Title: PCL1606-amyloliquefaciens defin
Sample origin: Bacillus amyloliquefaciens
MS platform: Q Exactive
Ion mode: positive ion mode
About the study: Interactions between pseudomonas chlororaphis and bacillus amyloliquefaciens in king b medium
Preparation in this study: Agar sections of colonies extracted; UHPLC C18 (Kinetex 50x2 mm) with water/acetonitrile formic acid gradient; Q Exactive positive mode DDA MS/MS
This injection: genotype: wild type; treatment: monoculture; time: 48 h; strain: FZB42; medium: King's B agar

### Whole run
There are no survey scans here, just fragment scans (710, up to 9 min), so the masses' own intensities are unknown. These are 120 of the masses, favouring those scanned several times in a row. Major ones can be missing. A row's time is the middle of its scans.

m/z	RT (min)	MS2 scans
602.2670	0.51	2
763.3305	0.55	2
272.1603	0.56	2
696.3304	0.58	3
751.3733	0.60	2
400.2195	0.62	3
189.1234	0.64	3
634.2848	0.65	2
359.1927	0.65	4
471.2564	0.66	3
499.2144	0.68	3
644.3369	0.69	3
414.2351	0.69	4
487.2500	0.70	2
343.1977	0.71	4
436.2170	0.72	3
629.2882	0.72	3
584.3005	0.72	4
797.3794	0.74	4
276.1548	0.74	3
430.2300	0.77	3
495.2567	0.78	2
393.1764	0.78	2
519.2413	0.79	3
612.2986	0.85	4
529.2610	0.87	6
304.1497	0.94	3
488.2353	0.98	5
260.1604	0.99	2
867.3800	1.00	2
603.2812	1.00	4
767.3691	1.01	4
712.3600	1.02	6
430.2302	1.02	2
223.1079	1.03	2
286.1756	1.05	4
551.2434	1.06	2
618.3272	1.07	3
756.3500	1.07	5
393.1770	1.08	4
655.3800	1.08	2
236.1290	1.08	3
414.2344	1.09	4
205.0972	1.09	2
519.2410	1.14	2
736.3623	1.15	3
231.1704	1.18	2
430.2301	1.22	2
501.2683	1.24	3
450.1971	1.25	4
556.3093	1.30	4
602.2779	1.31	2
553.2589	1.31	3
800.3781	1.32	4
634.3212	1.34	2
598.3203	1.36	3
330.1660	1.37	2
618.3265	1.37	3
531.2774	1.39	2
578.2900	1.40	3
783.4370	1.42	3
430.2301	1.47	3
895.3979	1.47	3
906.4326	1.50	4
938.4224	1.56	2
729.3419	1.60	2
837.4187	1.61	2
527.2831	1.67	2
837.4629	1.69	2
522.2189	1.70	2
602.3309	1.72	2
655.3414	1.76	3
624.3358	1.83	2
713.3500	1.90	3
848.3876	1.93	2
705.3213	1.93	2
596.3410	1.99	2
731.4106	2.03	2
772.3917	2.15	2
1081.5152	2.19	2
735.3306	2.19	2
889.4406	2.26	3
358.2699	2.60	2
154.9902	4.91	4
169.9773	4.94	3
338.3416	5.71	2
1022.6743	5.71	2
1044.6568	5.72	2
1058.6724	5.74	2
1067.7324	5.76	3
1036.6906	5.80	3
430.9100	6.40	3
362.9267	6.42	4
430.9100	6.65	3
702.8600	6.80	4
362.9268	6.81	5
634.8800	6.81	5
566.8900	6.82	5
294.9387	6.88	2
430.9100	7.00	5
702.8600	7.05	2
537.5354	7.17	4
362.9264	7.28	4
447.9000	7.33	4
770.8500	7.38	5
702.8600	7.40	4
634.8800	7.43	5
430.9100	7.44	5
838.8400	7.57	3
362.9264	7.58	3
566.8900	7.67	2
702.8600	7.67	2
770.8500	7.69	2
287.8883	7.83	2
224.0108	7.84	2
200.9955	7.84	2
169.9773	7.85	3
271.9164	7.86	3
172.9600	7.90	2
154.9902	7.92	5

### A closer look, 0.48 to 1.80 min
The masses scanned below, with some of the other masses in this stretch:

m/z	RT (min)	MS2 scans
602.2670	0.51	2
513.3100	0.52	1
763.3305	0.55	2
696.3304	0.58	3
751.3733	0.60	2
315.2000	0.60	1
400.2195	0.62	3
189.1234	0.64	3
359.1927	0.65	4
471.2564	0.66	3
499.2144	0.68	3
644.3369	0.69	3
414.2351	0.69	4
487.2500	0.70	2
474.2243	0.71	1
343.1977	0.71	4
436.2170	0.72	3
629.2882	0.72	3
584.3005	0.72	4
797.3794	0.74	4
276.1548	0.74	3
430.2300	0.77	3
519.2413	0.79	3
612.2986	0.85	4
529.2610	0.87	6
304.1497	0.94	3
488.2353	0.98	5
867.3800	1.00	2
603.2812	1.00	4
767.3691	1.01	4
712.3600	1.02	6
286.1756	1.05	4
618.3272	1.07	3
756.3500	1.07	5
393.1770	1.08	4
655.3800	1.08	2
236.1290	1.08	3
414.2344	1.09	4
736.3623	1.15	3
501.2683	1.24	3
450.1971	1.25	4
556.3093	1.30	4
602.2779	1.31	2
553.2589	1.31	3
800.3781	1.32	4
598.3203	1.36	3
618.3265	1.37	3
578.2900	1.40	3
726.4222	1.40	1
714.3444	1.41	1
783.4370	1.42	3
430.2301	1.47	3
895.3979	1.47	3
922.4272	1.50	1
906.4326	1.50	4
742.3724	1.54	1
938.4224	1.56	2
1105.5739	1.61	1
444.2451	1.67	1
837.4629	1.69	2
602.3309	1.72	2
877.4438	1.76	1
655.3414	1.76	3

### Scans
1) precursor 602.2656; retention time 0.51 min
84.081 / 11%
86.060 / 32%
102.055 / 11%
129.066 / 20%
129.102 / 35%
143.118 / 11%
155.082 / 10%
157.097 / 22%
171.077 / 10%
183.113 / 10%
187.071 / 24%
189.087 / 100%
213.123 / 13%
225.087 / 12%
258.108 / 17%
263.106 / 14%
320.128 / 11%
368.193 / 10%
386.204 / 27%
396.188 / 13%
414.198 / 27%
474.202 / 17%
Best ion formula, uncertain: C29H40N5O7S+. The call may need more than this one scan.
Fragment ions: 84.081 = C5H10N+; 86.060 = C4H8NO+; 102.055 = C4H8NO2+; 129.066 = C5H9N2O2+; 129.102 = C6H13N2O+; 143.118 = C7H15N2O+; 155.082 = C7H11N2O2+; 157.097 = C7H13N2O2+; 171.077 = C7H11N2O3+; 183.113 = C9H15N2O2+; 187.071 = C7H11N2O4+; 189.087 = C7H13N2O4+; 213.123 = C10H17N2O3+; 225.087 = C10H13N2O4+; 258.108 = C10H16N3O5+; 368.193 = C16H26N5O5+; 386.204 = C16H28N5O6+; 396.188 = C17H26N5O6+

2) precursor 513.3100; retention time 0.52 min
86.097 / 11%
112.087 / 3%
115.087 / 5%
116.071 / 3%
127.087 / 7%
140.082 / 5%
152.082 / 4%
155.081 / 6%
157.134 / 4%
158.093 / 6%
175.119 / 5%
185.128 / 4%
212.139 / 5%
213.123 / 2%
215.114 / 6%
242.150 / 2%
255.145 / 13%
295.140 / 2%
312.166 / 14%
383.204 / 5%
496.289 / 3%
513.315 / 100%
Fragments with one fitting formula: 158.093 C6H12N3O2+, 157.134 C8H17N2O+, 155.081 C7H11N2O2+, 152.082 C7H10N3O+, 140.082 C6H10N3O+, 127.087 C6H11N2O+, 116.071 C5H10NO2+, 115.087 C5H11N2O+, 112.087 C5H10N3+, 86.097 C5H12N+. Possible markers: 86.097 (leucine or isoleucine immonium). Ranked ion formulas (unconfirmed): C25H45N4O5S+ 0.20. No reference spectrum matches.

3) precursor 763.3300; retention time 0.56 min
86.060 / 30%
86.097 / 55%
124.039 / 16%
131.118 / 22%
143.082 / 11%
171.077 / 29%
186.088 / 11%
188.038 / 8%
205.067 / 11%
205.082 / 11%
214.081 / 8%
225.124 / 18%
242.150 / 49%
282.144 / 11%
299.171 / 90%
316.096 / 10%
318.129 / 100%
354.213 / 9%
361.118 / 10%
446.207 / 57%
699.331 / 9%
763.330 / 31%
Fragments with one fitting formula: 171.077 C7H11N2O3+, 143.082 C6H11N2O2+, 131.118 C6H15N2O+, 124.039 C6H6NO2+, 86.097 C5H12N+, 86.060 C4H8NO+. Possible markers: 86.097 (leucine or isoleucine immonium). No formula scored well. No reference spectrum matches.

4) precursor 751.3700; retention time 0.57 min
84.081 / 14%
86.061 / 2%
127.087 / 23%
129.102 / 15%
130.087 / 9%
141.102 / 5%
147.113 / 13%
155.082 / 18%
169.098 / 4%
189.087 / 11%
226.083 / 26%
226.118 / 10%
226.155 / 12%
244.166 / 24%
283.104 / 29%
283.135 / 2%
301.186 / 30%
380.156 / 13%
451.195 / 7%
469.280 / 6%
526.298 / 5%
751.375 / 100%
Ion C32H51N10O11+, likely [M+H]+ of C32H50N10O11; structure open.
Fragment ions: 84.081 = C5H10N+; 86.061 = C4H8NO+; 127.087 = C6H11N2O+; 129.102 = C6H13N2O+; 130.087 = C6H12NO2+; 141.102 = C7H13N2O+; 147.113 = C6H15N2O2+; 155.082 = C7H11N2O2+; 169.098 = C8H13N2O2+; 189.087 = C7H13N2O4+; 226.083 = C9H12N3O4+; 226.118 = C10H16N3O3+; 226.155 = C11H20N3O2+; 244.166 = C11H22N3O3+; 283.104 = C11H15N4O5+; 301.186 = C13H25N4O4+; 451.195 = C19H27N6O7+; 751.375 = C32H51N10O11+ precursor

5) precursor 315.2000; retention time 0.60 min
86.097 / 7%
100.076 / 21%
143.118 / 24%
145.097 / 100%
Best ion formula, uncertain: C14H27N4O4+.
Fragment ions: 86.097 = C5H12N+; 100.076 = C5H10NO+; 143.118 = C7H15N2O+; 145.097 = C6H13N2O2+

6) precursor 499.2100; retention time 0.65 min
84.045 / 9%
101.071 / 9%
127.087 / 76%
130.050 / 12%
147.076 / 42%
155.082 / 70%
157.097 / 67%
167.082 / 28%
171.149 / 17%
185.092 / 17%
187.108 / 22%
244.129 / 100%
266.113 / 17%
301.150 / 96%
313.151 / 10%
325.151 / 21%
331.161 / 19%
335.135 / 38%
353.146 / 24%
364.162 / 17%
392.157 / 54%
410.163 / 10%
Fragments with one fitting formula: 171.149 C9H19N2O+, 167.082 C8H11N2O2+, 157.097 C7H13N2O2+, 155.082 C7H11N2O2+, 147.076 C5H11N2O3+, 130.050 C5H8NO3+, 127.087 C6H11N2O+, 101.071 C4H9N2O+, 84.045 C4H6NO+. No formula scored well. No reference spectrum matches.

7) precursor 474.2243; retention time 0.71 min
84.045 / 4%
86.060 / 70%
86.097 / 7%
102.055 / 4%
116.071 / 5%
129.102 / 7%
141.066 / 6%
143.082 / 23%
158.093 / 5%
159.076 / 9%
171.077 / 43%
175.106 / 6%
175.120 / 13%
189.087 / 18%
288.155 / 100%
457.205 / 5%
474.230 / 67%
Fragments with one fitting formula: 171.077 C7H11N2O3+, 159.076 C6H11N2O3+, 158.093 C6H12N3O2+, 143.082 C6H11N2O2+, 141.066 C6H9N2O2+, 129.102 C6H13N2O+, 86.097 C5H12N+, 86.060 C4H8NO+. Ranked ion formulas (unconfirmed): C24H32N3O7+ 0.10. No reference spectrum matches.

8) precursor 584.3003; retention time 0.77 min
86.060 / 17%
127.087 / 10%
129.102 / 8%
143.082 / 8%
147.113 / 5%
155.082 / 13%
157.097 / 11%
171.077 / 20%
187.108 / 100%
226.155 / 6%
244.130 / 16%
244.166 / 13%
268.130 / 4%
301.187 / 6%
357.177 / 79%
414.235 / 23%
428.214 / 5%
Fragments with one fitting formula: 171.077 C7H11N2O3+, 157.097 C7H13N2O2+, 155.082 C7H11N2O2+, 143.082 C6H11N2O2+, 129.102 C6H13N2O+, 127.087 C6H11N2O+, 86.060 C4H8NO+. No formula scored well. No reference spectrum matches.

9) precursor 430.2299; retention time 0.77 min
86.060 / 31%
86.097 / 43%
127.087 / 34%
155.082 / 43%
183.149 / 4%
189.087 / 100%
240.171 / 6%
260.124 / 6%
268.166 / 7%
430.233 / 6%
Ion C18H32N5O7+, likely [M+H]+ of C18H31N5O7; structure open. Class: Polypeptides.
Fragment ions: 86.060 = C4H8NO+; 86.097 = C5H12N+; 127.087 = C6H11N2O+; 155.082 = C7H11N2O2+; 183.149 = C10H19N2O+; 189.087 = C7H13N2O4+; 240.171 = C12H22N3O2+; 260.124 = C10H18N3O5+; 268.166 = C13H22N3O3+; 430.233 = C18H32N5O7+ precursor
Ranked candidates for C18H31N5O7 [M+H]+: CC(C)CC(NC(=O)C1CCCN1C(=O)CN)C(=O)NCC(=O)NC(CO)C(=O)O: 7%; CCC(C)C(NC(=O)C1CCCN1C(=O)CN)C(=O)NCC(=O)NC(CO)C(=O)O: 4%; something else: 89%

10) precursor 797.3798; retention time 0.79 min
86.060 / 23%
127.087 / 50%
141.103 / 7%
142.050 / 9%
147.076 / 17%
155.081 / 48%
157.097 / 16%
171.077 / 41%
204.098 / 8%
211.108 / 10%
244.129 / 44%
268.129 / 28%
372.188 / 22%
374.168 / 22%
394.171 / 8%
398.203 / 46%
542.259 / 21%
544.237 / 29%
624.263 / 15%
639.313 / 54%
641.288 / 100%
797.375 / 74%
Ion C33H53N10O13+, likely [M+H]+ of C33H52N10O13; structure open. This scan alone may not settle the call.
Fragment ions: 86.060 = C4H8NO+; 127.087 = C6H11N2O+; 141.103 = C7H13N2O+; 142.050 = C6H8NO3+; 147.076 = C5H11N2O3+; 155.081 = C7H11N2O2+; 157.097 = C7H13N2O2+; 171.077 = C7H11N2O3+; 204.098 = C7H14N3O4+; 211.108 = C10H15N2O3+; 244.129 = C10H18N3O4+; 268.129 = C12H18N3O4+; 544.237 = C21H34N7O10+; 797.375 = C33H53N10O13+ precursor

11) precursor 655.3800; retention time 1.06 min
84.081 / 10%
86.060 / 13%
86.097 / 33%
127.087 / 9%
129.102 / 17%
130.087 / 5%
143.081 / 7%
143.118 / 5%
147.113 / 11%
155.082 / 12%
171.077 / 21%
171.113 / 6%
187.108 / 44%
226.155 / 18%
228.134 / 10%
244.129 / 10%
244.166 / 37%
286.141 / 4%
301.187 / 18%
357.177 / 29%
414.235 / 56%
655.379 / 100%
Ion C29H51N8O9+, likely [M+H]+ of C29H50N8O9; structure open.
Fragment ions: 84.081 = C5H10N+; 86.060 = C4H8NO+; 86.097 = C5H12N+; 127.087 = C6H11N2O+; 129.102 = C6H13N2O+; 130.087 = C6H12NO2+; 143.081 = C6H11N2O2+; 143.118 = C7H15N2O+; 147.113 = C6H15N2O2+; 155.082 = C7H11N2O2+; 171.077 = C7H11N2O3+; 171.113 = C8H15N2O2+; 187.108 = C8H15N2O3+; 226.155 = C11H20N3O2+; 228.134 = C10H18N3O3+; 244.129 = C10H18N3O4+; 244.166 = C11H22N3O3+; 301.187 = C13H25N4O4+; 414.235 = C18H32N5O6+; 655.379 = C29H51N8O9+ precursor

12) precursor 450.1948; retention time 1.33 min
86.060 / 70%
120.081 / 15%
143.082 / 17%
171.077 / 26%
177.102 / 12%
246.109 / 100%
Fragments with one fitting formula: 171.077 C7H11N2O3+, 143.082 C6H11N2O2+, 120.081 C8H10N+, 86.060 C4H8NO+. No formula scored well. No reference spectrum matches.

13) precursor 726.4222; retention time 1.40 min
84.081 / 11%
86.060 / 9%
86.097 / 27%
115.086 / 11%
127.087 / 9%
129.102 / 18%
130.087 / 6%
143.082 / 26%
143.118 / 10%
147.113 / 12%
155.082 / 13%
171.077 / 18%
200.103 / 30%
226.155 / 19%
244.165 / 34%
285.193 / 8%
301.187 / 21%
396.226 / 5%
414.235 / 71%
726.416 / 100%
Fragments with one fitting formula: 171.077 C7H11N2O3+, 155.082 C7H11N2O2+, 147.113 C6H15N2O2+, 143.118 C7H15N2O+, 143.082 C6H11N2O2+, 130.087 C6H12NO2+, 129.102 C6H13N2O+, 127.087 C6H11N2O+, 115.086 C5H11N2O+, 86.097 C5H12N+, 86.060 C4H8NO+, 84.081 C5H10N+. Possible markers: 86.097 (leucine or isoleucine immonium), 84.081 (lysine or pipecolate immonium). No formula scored well. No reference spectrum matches.

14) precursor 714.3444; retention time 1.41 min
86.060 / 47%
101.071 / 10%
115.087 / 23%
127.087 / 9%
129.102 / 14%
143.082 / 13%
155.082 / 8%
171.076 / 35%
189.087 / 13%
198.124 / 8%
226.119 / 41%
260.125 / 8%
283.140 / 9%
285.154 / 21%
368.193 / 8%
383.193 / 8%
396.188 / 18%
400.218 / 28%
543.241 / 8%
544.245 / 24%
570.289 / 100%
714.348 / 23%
Best ion formula, uncertain: C29H48N9O12+.
Fragment ions: 86.060 = C4H8NO+; 101.071 = C4H9N2O+; 115.087 = C5H11N2O+; 127.087 = C6H11N2O+; 129.102 = C6H13N2O+; 143.082 = C6H11N2O2+; 155.082 = C7H11N2O2+; 171.076 = C7H11N2O3+; 189.087 = C7H13N2O4+; 198.124 = C9H16N3O2+; 226.119 = C10H16N3O3+; 283.140 = C12H19N4O4+; 285.154 = C11H25O8+; 543.241 = C22H35N6O10+; 544.245 = C17H36N8O12+•; 570.289 = C24H40N7O9+; 714.348 = C29H48N9O12+ precursor

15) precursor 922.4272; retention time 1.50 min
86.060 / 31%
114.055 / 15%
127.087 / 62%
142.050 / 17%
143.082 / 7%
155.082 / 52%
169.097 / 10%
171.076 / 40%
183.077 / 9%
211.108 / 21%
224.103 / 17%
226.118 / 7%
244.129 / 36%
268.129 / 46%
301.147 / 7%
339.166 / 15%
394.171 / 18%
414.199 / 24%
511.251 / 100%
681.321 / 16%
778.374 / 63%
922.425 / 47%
Ion C39H60N11O15+, likely [M+H]+ of C39H59N11O15; structure open.
Fragment ions: 86.060 = C4H8NO+; 114.055 = C5H8NO2+; 127.087 = C6H11N2O+; 142.050 = C6H8NO3+; 143.082 = C6H11N2O2+; 155.082 = C7H11N2O2+; 169.097 = C8H13N2O2+; 171.076 = C7H11N2O3+; 183.077 = C8H11N2O3+; 211.108 = C10H15N2O3+; 224.103 = C10H14N3O3+; 226.118 = C10H16N3O3+; 244.129 = C10H18N3O4+; 268.129 = C12H18N3O4+; 922.425 = C39H60N11O15+ precursor
Ranked candidates for C39H59N11O15 [M+H]+: CC(NC(=O)C1CCCN1C(=O)CNC(=O)C1CC(O)CN1C(=O)C1CCCN1C(=O)CNC(=O)C1CC(O)CN1C(=O)C1CCCN1C(=O)CNC(=O)C(N)CO)C(=O)NCC(=O)O (in silico): 10%; something else: 90%

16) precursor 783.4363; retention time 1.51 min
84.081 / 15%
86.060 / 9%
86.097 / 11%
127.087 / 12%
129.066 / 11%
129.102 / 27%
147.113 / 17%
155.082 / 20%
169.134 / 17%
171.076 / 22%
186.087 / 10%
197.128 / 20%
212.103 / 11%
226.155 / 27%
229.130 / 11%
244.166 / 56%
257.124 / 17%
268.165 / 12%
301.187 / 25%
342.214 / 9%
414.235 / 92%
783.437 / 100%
Best ion formula, uncertain: C34H59N10O11+.
Fragment ions: 84.081 = C5H10N+; 86.060 = C4H8NO+; 86.097 = C5H12N+; 127.087 = C6H11N2O+; 129.066 = C5H9N2O2+; 129.102 = C6H13N2O+; 147.113 = C6H15N2O2+; 155.082 = C7H11N2O2+; 169.134 = C9H17N2O+; 171.076 = C7H11N2O3+; 186.087 = C7H12N3O3+; 197.128 = C10H17N2O2+; 212.103 = C9H14N3O3+; 226.155 = C11H20N3O2+; 229.130 = C9H17N4O3+; 244.166 = C11H22N3O3+; 257.124 = C10H17N4O4+; 268.165 = C13H22N3O3+; 301.187 = C13H25N4O4+; 783.437 = C34H59N10O11+ precursor

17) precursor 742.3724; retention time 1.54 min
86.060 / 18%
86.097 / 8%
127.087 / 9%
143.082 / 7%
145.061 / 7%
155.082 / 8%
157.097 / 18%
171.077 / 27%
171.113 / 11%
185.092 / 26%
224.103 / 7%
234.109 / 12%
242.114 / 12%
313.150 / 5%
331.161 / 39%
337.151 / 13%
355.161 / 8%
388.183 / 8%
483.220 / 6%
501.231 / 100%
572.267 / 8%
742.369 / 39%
Fragments with one fitting formula: 171.113 C8H15N2O2+, 171.077 C7H11N2O3+, 157.097 C7H13N2O2+, 155.082 C7H11N2O2+, 145.061 C5H9N2O3+, 143.082 C6H11N2O2+, 127.087 C6H11N2O+, 86.097 C5H12N+, 86.060 C4H8NO+. Ranked ion formulas (unconfirmed): C30H56N5O16+ 0.14. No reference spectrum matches.

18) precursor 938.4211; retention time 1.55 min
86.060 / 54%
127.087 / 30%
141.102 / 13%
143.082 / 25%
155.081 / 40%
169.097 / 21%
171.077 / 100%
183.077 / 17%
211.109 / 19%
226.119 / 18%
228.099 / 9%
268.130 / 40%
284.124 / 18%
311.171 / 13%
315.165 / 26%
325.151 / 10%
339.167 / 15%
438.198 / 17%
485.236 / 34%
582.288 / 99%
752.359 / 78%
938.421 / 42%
Best ion formula, uncertain: C39H60N11O16+.
Fragment ions: 86.060 = C4H8NO+; 127.087 = C6H11N2O+; 141.102 = C7H13N2O+; 143.082 = C6H11N2O2+; 155.081 = C7H11N2O2+; 169.097 = C8H13N2O2+; 171.077 = C7H11N2O3+; 183.077 = C8H11N2O3+; 211.109 = C10H15N2O3+; 226.119 = C10H16N3O3+; 284.124 = C12H18N3O5+; 938.421 = C39H60N11O16+ precursor

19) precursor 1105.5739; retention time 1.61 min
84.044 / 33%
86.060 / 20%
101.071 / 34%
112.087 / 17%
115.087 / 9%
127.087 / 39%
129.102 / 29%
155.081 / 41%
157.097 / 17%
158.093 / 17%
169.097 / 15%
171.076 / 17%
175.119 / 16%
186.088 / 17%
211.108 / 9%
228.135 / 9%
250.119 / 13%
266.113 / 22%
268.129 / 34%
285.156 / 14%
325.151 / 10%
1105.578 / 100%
Fragments with one fitting formula: 171.076 C7H11N2O3+, 169.097 C8H13N2O2+, 158.093 C6H12N3O2+, 157.097 C7H13N2O2+, 155.081 C7H11N2O2+, 127.087 C6H11N2O+, 115.087 C5H11N2O+, 112.087 C5H10N3+, 101.071 C4H9N2O+, 86.060 C4H8NO+, 84.044 C4H6NO+. Possible markers: 84.044 (glutamate or glutamine fragment). No formula scored well. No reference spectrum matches.

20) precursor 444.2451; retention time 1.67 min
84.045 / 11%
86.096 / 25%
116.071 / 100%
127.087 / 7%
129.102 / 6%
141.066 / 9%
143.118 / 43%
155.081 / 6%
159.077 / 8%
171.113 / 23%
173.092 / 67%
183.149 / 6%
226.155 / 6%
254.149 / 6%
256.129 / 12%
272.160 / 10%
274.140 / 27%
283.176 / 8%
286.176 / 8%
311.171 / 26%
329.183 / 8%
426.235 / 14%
Precursor loses H2O to 426.235. Ranked ion formulas (unconfirmed): C19H34N5O7+ 0.67. The first would be C19H33N5O7 as [M+H]+. Assuming C19H34N5O7+: fragments: 426.235 C19H32N5O6+, 329.183 C14H25N4O5+, 311.171 C14H23N4O4+, 286.176 C13H24N3O4+, 274.140 C11H20N3O5+, 272.160 C12H22N3O4+, 256.129 C11H18N3O4+, 254.149 C12H20N3O3+, 226.155 C11H20N3O2+, 183.149 C10H19N2O+, 173.092 C7H13N2O3+, 171.113 C8H15N2O2+, 159.077 C6H11N2O3+, 155.081 C7H11N2O2+, 143.118 C7H15N2O+, 141.066 C6H9N2O2+, 129.102 C6H13N2O+, 127.087 C6H11N2O+, 116.071 C5H10NO2+, 86.096 C5H12N+, 84.045 C4H6NO+. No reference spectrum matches.

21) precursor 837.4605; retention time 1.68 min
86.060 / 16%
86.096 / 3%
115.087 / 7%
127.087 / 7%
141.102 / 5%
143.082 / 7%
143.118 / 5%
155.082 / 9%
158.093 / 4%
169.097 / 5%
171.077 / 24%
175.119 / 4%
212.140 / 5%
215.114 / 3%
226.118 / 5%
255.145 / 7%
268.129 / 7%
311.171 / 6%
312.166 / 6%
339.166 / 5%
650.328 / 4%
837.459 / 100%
Ion C36H61N12O11+, likely [M+H]+ of C36H60N12O11; structure open.
Fragment ions: 86.060 = C4H8NO+; 86.096 = C5H12N+; 115.087 = C5H11N2O+; 127.087 = C6H11N2O+; 141.102 = C7H13N2O+; 143.082 = C6H11N2O2+; 143.118 = C7H15N2O+; 155.082 = C7H11N2O2+; 158.093 = C6H12N3O2+; 169.097 = C8H13N2O2+; 171.077 = C7H11N2O3+; 175.119 = C6H15N4O2+; 212.140 = C10H18N3O2+; 215.114 = C8H15N4O3+; 226.118 = C10H16N3O3+; 255.145 = C11H19N4O3+; 268.129 = C12H18N3O4+; 837.459 = C36H61N12O11+ precursor

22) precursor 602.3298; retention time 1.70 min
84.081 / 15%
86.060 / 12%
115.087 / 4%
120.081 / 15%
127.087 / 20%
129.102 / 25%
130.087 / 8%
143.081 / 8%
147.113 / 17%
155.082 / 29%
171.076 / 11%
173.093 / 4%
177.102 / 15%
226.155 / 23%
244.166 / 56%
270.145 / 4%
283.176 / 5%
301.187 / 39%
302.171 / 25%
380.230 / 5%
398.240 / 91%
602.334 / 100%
Fragments with one fitting formula: 171.076 C7H11N2O3+, 155.082 C7H11N2O2+, 147.113 C6H15N2O2+, 143.081 C6H11N2O2+, 130.087 C6H12NO2+, 129.102 C6H13N2O+, 127.087 C6H11N2O+, 120.081 C8H10N+, 86.060 C4H8NO+, 84.081 C5H10N+. Possible markers: 120.081 (phenylalanine immonium), 84.081 (lysine or pipecolate immonium). No formula scored well. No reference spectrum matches.

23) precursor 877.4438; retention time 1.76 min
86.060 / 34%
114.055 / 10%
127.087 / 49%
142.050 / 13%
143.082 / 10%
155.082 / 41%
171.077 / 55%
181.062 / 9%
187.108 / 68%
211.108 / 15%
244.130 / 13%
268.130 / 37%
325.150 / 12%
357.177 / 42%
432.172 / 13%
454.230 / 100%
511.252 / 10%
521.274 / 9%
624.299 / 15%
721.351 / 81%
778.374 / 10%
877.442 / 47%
Best ion formula, uncertain: C39H61N10O13+.
Fragment ions: 86.060 = C4H8NO+; 114.055 = C5H8NO2+; 127.087 = C6H11N2O+; 142.050 = C6H8NO3+; 143.082 = C6H11N2O2+; 155.082 = C7H11N2O2+; 171.077 = C7H11N2O3+; 181.062 = C8H9N2O3+; 187.108 = C8H15N2O3+; 211.108 = C10H15N2O3+; 624.299 = C27H42N7O10+; 721.351 = C32H49N8O11+; 778.374 = C34H52N9O12+; 877.442 = C39H61N10O13+ precursor

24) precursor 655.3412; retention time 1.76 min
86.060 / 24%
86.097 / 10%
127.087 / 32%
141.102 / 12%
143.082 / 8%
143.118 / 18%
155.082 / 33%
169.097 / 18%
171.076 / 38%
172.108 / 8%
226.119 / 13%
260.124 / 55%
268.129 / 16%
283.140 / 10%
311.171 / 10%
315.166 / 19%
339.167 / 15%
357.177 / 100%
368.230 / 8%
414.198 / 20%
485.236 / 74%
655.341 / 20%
Best ion formula, uncertain: C28H47N8O10+.
Fragment ions: 86.060 = C4H8NO+; 86.097 = C5H12N+; 127.087 = C6H11N2O+; 141.102 = C7H13N2O+; 143.082 = C6H11N2O2+; 143.118 = C7H15N2O+; 155.082 = C7H11N2O2+; 169.097 = C8H13N2O2+; 171.076 = C7H11N2O3+; 172.108 = C7H14N3O2+; 226.119 = C10H16N3O3+; 260.124 = C10H18N3O5+; 268.129 = C12H18N3O4+; 368.230 = C17H30N5O4+; 414.198 = C17H28N5O7+; 485.236 = C20H33N6O8+; 655.341 = C28H47N8O10+ precursor

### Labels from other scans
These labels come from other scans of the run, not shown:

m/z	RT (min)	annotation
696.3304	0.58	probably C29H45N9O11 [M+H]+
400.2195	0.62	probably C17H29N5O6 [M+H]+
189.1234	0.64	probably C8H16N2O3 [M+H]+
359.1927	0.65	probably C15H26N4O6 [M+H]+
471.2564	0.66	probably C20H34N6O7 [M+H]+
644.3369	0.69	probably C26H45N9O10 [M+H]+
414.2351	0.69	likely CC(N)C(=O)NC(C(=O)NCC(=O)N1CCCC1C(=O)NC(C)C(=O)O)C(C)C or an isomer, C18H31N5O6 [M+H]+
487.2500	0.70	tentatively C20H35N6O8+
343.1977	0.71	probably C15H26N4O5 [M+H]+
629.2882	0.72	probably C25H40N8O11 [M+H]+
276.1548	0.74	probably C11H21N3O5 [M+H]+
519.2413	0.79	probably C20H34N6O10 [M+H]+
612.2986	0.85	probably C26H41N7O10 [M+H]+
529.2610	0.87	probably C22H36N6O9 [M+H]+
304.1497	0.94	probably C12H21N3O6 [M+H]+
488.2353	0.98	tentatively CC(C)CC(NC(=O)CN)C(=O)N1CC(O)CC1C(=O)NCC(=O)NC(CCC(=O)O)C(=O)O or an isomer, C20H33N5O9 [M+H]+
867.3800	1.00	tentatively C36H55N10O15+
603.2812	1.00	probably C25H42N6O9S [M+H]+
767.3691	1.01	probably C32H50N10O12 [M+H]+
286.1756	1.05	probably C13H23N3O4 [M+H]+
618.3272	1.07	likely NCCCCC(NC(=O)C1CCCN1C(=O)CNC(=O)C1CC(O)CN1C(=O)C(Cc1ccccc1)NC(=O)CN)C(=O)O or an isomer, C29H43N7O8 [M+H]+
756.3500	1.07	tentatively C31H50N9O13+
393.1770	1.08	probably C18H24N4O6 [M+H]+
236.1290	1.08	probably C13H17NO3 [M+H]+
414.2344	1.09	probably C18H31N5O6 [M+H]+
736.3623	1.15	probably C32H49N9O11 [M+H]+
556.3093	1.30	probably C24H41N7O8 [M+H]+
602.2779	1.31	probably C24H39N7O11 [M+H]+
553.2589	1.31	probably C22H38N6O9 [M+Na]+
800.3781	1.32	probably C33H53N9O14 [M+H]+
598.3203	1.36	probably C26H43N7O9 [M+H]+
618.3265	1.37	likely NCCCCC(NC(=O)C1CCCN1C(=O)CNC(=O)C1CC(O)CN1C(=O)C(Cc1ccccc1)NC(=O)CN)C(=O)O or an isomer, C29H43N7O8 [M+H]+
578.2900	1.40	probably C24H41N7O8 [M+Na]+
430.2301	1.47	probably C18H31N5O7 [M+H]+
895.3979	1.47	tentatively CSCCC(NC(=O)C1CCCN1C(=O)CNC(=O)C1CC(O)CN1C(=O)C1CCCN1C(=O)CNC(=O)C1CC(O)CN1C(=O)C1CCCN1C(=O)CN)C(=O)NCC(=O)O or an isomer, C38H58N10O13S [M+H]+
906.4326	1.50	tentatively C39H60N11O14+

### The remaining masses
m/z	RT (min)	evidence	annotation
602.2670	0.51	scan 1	tentatively C29H40N5O7S+
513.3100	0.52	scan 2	unassigned
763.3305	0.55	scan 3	unassigned
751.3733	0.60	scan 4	probably C32H50N10O11 [M+H]+
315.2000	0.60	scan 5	tentatively C14H27N4O4+
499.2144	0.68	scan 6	unassigned
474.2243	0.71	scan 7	unassigned
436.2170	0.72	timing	probably [M+Na]+ of the molecule that gives 414.2351 (C18H31N5O6)
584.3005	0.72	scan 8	unassigned
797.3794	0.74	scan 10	probably C33H52N10O13 [M+H]+
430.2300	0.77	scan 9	probably C18H31N5O7 [M+H]+
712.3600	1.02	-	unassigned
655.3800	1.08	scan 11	probably C29H50N8O9 [M+H]+
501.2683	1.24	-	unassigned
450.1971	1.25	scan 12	unassigned
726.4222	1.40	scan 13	unassigned
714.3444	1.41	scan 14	tentatively C29H48N9O12+
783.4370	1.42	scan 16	tentatively C34H59N10O11+
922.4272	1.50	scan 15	probably C39H59N11O15 [M+H]+
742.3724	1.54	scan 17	unassigned
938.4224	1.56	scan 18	tentatively C39H60N11O16+
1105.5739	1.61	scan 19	unassigned
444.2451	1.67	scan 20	unassigned
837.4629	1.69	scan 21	probably C36H60N12O11 [M+H]+
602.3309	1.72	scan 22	unassigned
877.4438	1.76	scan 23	tentatively C39H61N10O13+
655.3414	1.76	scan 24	tentatively C28H47N8O10+

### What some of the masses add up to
- At 0.69 min, 2 masses probably come from one molecule, likely CC(N)C(=O)NC(C(=O)NCC(=O)N1CCCC1C(=O)NC(C)C(=O)O)C(C)C or an isomer (C18H31N5O6): 414.2351 [M+H]+ and 436.2170 [M+Na]+.